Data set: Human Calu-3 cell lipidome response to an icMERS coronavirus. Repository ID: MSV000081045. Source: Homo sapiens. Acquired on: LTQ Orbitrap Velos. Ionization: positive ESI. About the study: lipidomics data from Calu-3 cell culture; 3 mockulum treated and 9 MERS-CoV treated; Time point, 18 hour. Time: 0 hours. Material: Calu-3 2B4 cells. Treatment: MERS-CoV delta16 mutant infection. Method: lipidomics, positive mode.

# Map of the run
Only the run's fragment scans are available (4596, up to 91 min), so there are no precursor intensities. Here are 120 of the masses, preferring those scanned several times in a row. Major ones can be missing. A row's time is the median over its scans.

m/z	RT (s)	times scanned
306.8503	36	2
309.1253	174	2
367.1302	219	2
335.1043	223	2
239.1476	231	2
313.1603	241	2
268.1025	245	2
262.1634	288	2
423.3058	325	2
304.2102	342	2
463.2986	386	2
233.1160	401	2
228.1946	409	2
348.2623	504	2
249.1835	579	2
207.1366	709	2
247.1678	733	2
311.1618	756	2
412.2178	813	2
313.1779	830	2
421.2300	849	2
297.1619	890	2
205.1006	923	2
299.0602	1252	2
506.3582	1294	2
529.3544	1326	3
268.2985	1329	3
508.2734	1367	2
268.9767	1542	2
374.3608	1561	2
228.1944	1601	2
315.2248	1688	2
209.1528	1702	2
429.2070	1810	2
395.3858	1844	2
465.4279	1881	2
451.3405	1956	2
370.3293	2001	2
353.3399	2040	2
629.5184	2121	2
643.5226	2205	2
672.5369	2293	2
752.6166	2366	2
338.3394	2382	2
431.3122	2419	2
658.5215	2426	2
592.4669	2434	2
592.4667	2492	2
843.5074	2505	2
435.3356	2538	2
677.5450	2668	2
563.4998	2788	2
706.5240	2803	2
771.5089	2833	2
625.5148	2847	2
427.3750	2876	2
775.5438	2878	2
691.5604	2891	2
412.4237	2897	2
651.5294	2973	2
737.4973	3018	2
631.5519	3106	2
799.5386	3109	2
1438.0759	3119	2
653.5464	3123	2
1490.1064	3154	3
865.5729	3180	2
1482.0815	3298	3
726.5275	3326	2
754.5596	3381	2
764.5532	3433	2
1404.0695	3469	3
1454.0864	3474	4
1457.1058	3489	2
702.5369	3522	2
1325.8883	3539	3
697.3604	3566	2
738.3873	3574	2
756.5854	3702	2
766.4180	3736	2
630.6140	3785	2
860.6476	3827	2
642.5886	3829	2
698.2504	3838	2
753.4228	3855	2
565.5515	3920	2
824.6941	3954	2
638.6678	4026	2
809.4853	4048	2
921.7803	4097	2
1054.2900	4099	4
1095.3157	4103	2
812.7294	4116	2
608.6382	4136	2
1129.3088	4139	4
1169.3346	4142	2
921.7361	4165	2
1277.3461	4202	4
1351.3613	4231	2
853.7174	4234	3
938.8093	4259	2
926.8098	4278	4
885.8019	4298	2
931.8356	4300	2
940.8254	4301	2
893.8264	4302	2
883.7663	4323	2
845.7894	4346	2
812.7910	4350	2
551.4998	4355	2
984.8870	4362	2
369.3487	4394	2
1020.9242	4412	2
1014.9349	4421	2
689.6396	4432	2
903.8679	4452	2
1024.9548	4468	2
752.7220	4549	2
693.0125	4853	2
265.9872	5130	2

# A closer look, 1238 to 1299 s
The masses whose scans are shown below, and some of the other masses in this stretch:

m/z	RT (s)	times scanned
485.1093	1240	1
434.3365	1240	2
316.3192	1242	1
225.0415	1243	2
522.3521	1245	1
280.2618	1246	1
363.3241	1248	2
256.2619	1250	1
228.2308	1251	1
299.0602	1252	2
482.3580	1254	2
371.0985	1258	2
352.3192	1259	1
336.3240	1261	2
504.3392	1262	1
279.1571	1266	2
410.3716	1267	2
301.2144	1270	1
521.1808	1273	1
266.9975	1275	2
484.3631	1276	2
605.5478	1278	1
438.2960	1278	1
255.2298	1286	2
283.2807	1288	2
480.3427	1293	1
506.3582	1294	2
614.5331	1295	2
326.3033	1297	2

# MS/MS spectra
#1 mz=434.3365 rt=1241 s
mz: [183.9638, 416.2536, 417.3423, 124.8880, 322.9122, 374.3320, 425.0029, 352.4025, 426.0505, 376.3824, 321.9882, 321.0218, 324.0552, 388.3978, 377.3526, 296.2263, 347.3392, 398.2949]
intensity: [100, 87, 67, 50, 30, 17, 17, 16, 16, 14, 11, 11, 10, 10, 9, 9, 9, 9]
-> Composition C23H49NO4P+; not identified further. This scan alone may not settle the call.

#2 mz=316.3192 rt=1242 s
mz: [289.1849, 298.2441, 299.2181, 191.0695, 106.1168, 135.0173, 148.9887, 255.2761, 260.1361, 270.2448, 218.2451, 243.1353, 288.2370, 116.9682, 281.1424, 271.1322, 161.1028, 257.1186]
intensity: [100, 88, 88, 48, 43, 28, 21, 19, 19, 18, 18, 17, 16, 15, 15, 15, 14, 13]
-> Best ion formula, uncertain: C19H42NO2+.

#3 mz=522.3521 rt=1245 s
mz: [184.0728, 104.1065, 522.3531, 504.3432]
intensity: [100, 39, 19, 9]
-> Level 3: LPC 18:1 | C26H52NO7P | [M+H]+. Double-bond position and branching are not determined.
Peaks: 104.1065 C5H14NO+ | 184.0728 C5H15NO4P+ | 504.3432 C26H51NO6P+ (H2O lost) | 522.3531 precursor

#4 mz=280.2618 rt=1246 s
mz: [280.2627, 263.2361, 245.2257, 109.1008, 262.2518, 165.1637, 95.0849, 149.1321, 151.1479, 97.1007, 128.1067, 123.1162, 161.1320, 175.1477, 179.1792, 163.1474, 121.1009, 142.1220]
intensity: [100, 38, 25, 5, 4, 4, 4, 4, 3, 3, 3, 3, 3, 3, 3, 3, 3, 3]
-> Tentatively the lipid FA 18:2 amide (C18H33NO, [M+H]+).
Peaks: 95.0849 C7H11+ (C11H23NO lost) | 97.1007 C7H13+ (C11H21NO lost) | 109.1008 C8H13+ (C10H21NO lost) | 121.1009 C9H13+ (C9H21NO lost) | 123.1162 C9H15+ (C9H19NO lost) | 128.1067 C7H14NO+ (C11H20 lost) | 142.1220 C8H16NO+ (C10H18 lost) | 149.1321 C11H17+ (C7H17NO lost) | 151.1479 C11H19+ (C7H15NO lost) | 163.1474 C12H19+ (C6H15NO lost) | 165.1637 C12H21+ (C6H13NO lost) | 179.1792 C13H23+ (C5H11NO lost) | 245.2257 C18H29+ (H2O + NH3 lost) | 262.2518 C18H32N+ (H2O lost) | 263.2361 C18H31O+ (NH3 lost) | 280.2627 precursor

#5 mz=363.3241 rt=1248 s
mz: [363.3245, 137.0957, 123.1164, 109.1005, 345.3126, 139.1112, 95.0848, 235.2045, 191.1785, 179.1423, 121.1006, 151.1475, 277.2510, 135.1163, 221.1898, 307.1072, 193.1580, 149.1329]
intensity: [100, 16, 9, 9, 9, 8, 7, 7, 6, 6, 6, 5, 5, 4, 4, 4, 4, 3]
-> Best ion formula, uncertain: C24H43O2+.
Peaks: 95.0848 C7H11+ | 109.1005 C8H13+ | 121.1006 C9H13+ | 123.1164 C9H15+ | 135.1163 C10H15+ | 137.0957 C9H13O+ | 139.1112 C9H15O+ | 149.1329 C11H17+ | 151.1475 C11H19+ | 179.1423 C12H19O+ (C12H24O lost) | 191.1785 C14H23+ (C10H20O2 lost) | 193.1580 C13H21O+ (C11H22O lost) | 221.1898 C15H25O+ (C9H18O lost) | 235.2045 C16H27O+ (C8H16O lost) | 277.2510 C19H33O+ (C5H10O lost) | 345.3126 C24H41O+ (H2O lost) | 363.3245 precursor

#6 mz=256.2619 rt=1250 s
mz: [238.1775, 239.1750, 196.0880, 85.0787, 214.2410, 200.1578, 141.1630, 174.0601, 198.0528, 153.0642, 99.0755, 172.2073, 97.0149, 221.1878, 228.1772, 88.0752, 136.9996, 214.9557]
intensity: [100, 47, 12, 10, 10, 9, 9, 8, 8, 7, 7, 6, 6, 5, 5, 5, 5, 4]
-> Best ion formula, uncertain: C16H34NO+. Much of the strong signal is not assigned to this ion.

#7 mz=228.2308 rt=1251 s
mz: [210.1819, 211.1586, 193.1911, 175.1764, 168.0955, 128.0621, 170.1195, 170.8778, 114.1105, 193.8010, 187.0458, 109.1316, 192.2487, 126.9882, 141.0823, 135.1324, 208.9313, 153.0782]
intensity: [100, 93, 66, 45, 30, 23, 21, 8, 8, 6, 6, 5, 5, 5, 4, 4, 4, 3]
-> Best ion formula, uncertain: C14H30NO+. Much of the strong signal is not assigned to this ion.

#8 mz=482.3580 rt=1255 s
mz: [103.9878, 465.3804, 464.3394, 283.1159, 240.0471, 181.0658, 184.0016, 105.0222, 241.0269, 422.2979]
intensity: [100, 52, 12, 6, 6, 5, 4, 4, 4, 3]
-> Composition C24H53NO6P+; not identified further. This scan alone may not settle the call.

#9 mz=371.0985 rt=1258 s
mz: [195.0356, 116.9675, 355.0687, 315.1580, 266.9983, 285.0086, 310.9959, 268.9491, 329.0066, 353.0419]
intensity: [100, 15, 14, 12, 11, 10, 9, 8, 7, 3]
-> Reads as siloxane background ion. This scan alone may not settle the call.

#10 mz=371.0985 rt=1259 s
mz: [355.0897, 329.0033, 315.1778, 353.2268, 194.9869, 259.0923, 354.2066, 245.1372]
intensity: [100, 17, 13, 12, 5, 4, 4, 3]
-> Reads as siloxane background ion. This scan alone may not settle the call.

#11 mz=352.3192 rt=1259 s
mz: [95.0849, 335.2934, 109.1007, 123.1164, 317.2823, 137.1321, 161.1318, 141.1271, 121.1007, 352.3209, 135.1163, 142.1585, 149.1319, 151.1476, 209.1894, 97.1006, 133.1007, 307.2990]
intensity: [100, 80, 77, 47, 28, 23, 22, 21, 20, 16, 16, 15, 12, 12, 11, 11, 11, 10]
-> Composition C22H42NO2+; not identified further.
Peaks: 95.0849 C7H11+ | 97.1006 C7H13+ | 109.1007 C8H13+ | 121.1007 C9H13+ | 123.1164 C9H15+ | 133.1007 C10H13+ | 135.1163 C10H15+ | 137.1321 C10H17+ | 141.1271 C9H17O+ | 142.1585 C9H20N+ | 149.1319 C11H17+ | 151.1476 C11H19+ | 161.1318 C12H17+ | 209.1894 C14H25O+ (C8H17NO lost) | 307.2990 C21H39O+ (CH3NO lost) | 317.2823 C22H37O+ (H2O + NH3 lost) | 335.2934 C22H39O2+ (NH3 lost) | 352.3209 precursor

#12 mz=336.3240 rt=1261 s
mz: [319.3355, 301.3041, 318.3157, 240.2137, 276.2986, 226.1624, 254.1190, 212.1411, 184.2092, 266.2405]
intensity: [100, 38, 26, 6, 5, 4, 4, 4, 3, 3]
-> Composition C22H42NO+; not identified further. This scan alone may not settle the call. Much of the strong signal is not assigned to this ion.

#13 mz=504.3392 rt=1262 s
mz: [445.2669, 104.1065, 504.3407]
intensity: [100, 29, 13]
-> Likely formula C24H52NO6P ([M+Na]+, ion C24H52NNaO6P+).
Peaks: 104.1065 C5H14NO+ | 445.2669 C21H43NaO6P+ (C3H9N lost) | 504.3407 precursor

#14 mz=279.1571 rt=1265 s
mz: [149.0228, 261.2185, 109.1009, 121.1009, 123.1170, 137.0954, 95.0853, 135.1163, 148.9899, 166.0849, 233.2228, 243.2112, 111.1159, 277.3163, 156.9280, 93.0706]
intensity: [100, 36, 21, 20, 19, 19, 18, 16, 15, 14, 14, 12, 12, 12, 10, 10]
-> Likely formula C16H22O4 ([M+H]+, ion C16H23O4+).
Possible structures for C16H22O4 [M+H]+ (probability): Dibutyl phthalate, CCCCOC(=O)c1ccccc1C(=O)OCCCC: 0.09 | Octyl hydrogen phthalate, CCCCCCCCOC(=O)c1ccccc1C(=O)O: 0.03 | Diisobutyl phthalate, CC(C)COC(=O)c1ccccc1C(=O)OCC(C)C: 0.03 | other: 0.85
Peaks: 93.0706 C7H9+ (C9H14O4 lost) | 95.0853 C7H11+ (C9H12O4 lost) | 109.1009 C8H13+ (C8H10O4 lost) | 111.1159 C8H15+ (C8H8O4 lost) | 121.1009 C9H13+ (C7H10O4 lost) | 123.1170 C9H15+ (C7H8O4 lost) | 135.1163 C10H15+ (C6H8O4 lost) | 137.0954 C9H13O+ (C7H10O3 lost) | 149.0228 C8H5O3+ (C8H18O lost)

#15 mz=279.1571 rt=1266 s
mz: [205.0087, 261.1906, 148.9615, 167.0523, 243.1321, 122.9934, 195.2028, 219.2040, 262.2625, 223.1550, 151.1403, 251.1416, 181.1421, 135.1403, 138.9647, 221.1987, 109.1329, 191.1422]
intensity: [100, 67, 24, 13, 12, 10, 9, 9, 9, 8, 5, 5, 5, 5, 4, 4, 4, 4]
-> Composition C16H23O4+; not identified further. This scan alone may not settle the call. Much of the strong signal is not assigned to this ion.

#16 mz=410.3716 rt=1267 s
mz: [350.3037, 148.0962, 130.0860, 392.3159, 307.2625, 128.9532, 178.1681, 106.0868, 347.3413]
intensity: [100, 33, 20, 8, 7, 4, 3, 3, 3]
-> Low-mass fragments fit 148.0962 C6H14NO3+, 130.0860 C6H12NO2+.

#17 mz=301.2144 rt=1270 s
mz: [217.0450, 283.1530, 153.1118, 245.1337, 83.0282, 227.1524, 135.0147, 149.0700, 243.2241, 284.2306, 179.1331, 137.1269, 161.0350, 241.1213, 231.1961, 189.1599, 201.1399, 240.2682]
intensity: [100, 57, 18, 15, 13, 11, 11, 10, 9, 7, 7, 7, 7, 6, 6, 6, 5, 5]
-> Composition C20H29O2+; not identified further. This scan alone may not settle the call. Much of the strong signal is not assigned to this ion.

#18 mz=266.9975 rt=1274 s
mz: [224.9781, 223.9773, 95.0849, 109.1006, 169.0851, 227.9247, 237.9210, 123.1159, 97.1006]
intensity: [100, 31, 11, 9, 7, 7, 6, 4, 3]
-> Unassigned.

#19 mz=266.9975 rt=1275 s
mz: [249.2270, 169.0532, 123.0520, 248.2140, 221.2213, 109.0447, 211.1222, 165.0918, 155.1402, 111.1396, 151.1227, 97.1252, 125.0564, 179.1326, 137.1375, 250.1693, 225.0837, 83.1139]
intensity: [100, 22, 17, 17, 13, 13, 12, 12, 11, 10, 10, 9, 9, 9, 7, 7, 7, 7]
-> Unknown.

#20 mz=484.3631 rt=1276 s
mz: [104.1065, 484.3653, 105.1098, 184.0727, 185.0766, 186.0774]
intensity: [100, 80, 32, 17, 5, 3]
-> Tentatively the lipid LPC O-16:0 (C24H52NO6P, [M+H]+). The selected precursor is its M+2 isotope peak.

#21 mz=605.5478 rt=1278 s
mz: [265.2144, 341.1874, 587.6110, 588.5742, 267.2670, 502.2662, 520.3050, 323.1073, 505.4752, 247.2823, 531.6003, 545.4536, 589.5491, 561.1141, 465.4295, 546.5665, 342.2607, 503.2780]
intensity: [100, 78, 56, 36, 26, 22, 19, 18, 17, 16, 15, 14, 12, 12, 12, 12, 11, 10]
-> Best ion formula, uncertain: C39H73O4+.

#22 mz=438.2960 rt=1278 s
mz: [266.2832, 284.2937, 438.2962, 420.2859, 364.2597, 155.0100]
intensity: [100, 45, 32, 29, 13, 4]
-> LPE O-16:1, C21H44NO6P, [M+H]+ (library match). Double-bond position and branching are not determined.
Peaks: 155.0100 C3H8O5P+ | 266.2832 C18H36N+ (C3H9O6P lost) | 284.2937 C18H38NO+ (C3H7O5P lost) | 364.2597 C18H39NO4P+ (C3H6O2 lost) | 420.2859 C21H43NO5P+ (H2O lost) | 438.2962 precursor

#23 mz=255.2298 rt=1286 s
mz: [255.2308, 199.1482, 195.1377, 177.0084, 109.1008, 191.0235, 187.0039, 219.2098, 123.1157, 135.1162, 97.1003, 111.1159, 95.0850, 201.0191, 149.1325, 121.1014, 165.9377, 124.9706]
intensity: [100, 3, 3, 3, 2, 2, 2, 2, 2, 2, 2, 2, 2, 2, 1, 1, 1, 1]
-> Composition C16H31O2+; not identified further.

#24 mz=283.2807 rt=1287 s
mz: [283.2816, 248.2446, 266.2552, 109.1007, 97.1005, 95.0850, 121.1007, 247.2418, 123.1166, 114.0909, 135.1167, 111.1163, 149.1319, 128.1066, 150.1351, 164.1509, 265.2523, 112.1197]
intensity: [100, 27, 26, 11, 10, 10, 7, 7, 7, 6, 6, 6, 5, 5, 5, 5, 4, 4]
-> Composition C18H36NO+; not identified further. The selected precursor is its M+1 isotope peak.

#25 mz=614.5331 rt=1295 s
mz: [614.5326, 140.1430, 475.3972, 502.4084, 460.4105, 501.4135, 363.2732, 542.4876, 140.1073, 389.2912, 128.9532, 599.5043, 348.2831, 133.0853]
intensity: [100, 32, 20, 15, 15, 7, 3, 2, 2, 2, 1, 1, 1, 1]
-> Low-mass fragments fit 140.1430 C9H18N+. Tentative formulas, best first: C36H72NO6+ 0.47.

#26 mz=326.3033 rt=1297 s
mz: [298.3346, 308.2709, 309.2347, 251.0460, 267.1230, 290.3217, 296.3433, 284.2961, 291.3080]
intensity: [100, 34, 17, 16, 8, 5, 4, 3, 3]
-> Composition C20H40NO2+; not identified further. Much of the strong signal is not assigned to this ion.

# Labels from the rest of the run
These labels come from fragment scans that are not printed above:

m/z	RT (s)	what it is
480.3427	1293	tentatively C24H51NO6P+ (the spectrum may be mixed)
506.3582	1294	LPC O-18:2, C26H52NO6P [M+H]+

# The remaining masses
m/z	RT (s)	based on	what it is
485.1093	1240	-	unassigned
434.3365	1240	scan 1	probably C23H49NO4P+
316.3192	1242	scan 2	tentatively C19H42NO2+
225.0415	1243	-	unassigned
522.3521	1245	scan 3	LPC 18:1, C26H52NO7P [M+H]+
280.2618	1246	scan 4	tentatively FA 18:2 amide, C18H33NO [M+H]+
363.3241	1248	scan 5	tentatively C24H43O2+
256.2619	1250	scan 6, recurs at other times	tentatively C16H34NO+ (the spectrum may be mixed) (perhaps background, or a peak's tail)
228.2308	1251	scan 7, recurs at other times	tentatively C14H30NO+ (the spectrum may be mixed) (perhaps background, or a peak's tail)
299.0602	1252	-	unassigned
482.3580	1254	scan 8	probably C24H53NO6P+
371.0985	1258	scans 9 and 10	probably a siloxane background ion
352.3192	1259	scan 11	C22H42NO2+
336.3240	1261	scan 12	probably C22H42NO+ (the spectrum may be mixed)
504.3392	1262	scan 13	probably C24H52NO6P [M+Na]+
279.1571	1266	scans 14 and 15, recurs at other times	probably C16H22O4 [M+H]+ (perhaps background, or a peak's tail)
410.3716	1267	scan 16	unassigned
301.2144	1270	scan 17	probably C20H29O2+ (the spectrum may be mixed)
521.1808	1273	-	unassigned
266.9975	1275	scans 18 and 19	unassigned
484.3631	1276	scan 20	perhaps an isotope peak of C24H53NO6P+
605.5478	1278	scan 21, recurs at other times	tentatively C39H73O4+ (perhaps background, or a peak's tail)
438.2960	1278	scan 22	putatively LPE O-16:1, C21H44NO6P [M+H]+
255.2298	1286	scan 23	probably C16H31O2+
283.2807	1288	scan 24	perhaps an isotope peak of C18H36NO+
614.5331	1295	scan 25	unassigned
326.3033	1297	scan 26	probably C20H40NO2+ (the spectrum may be mixed)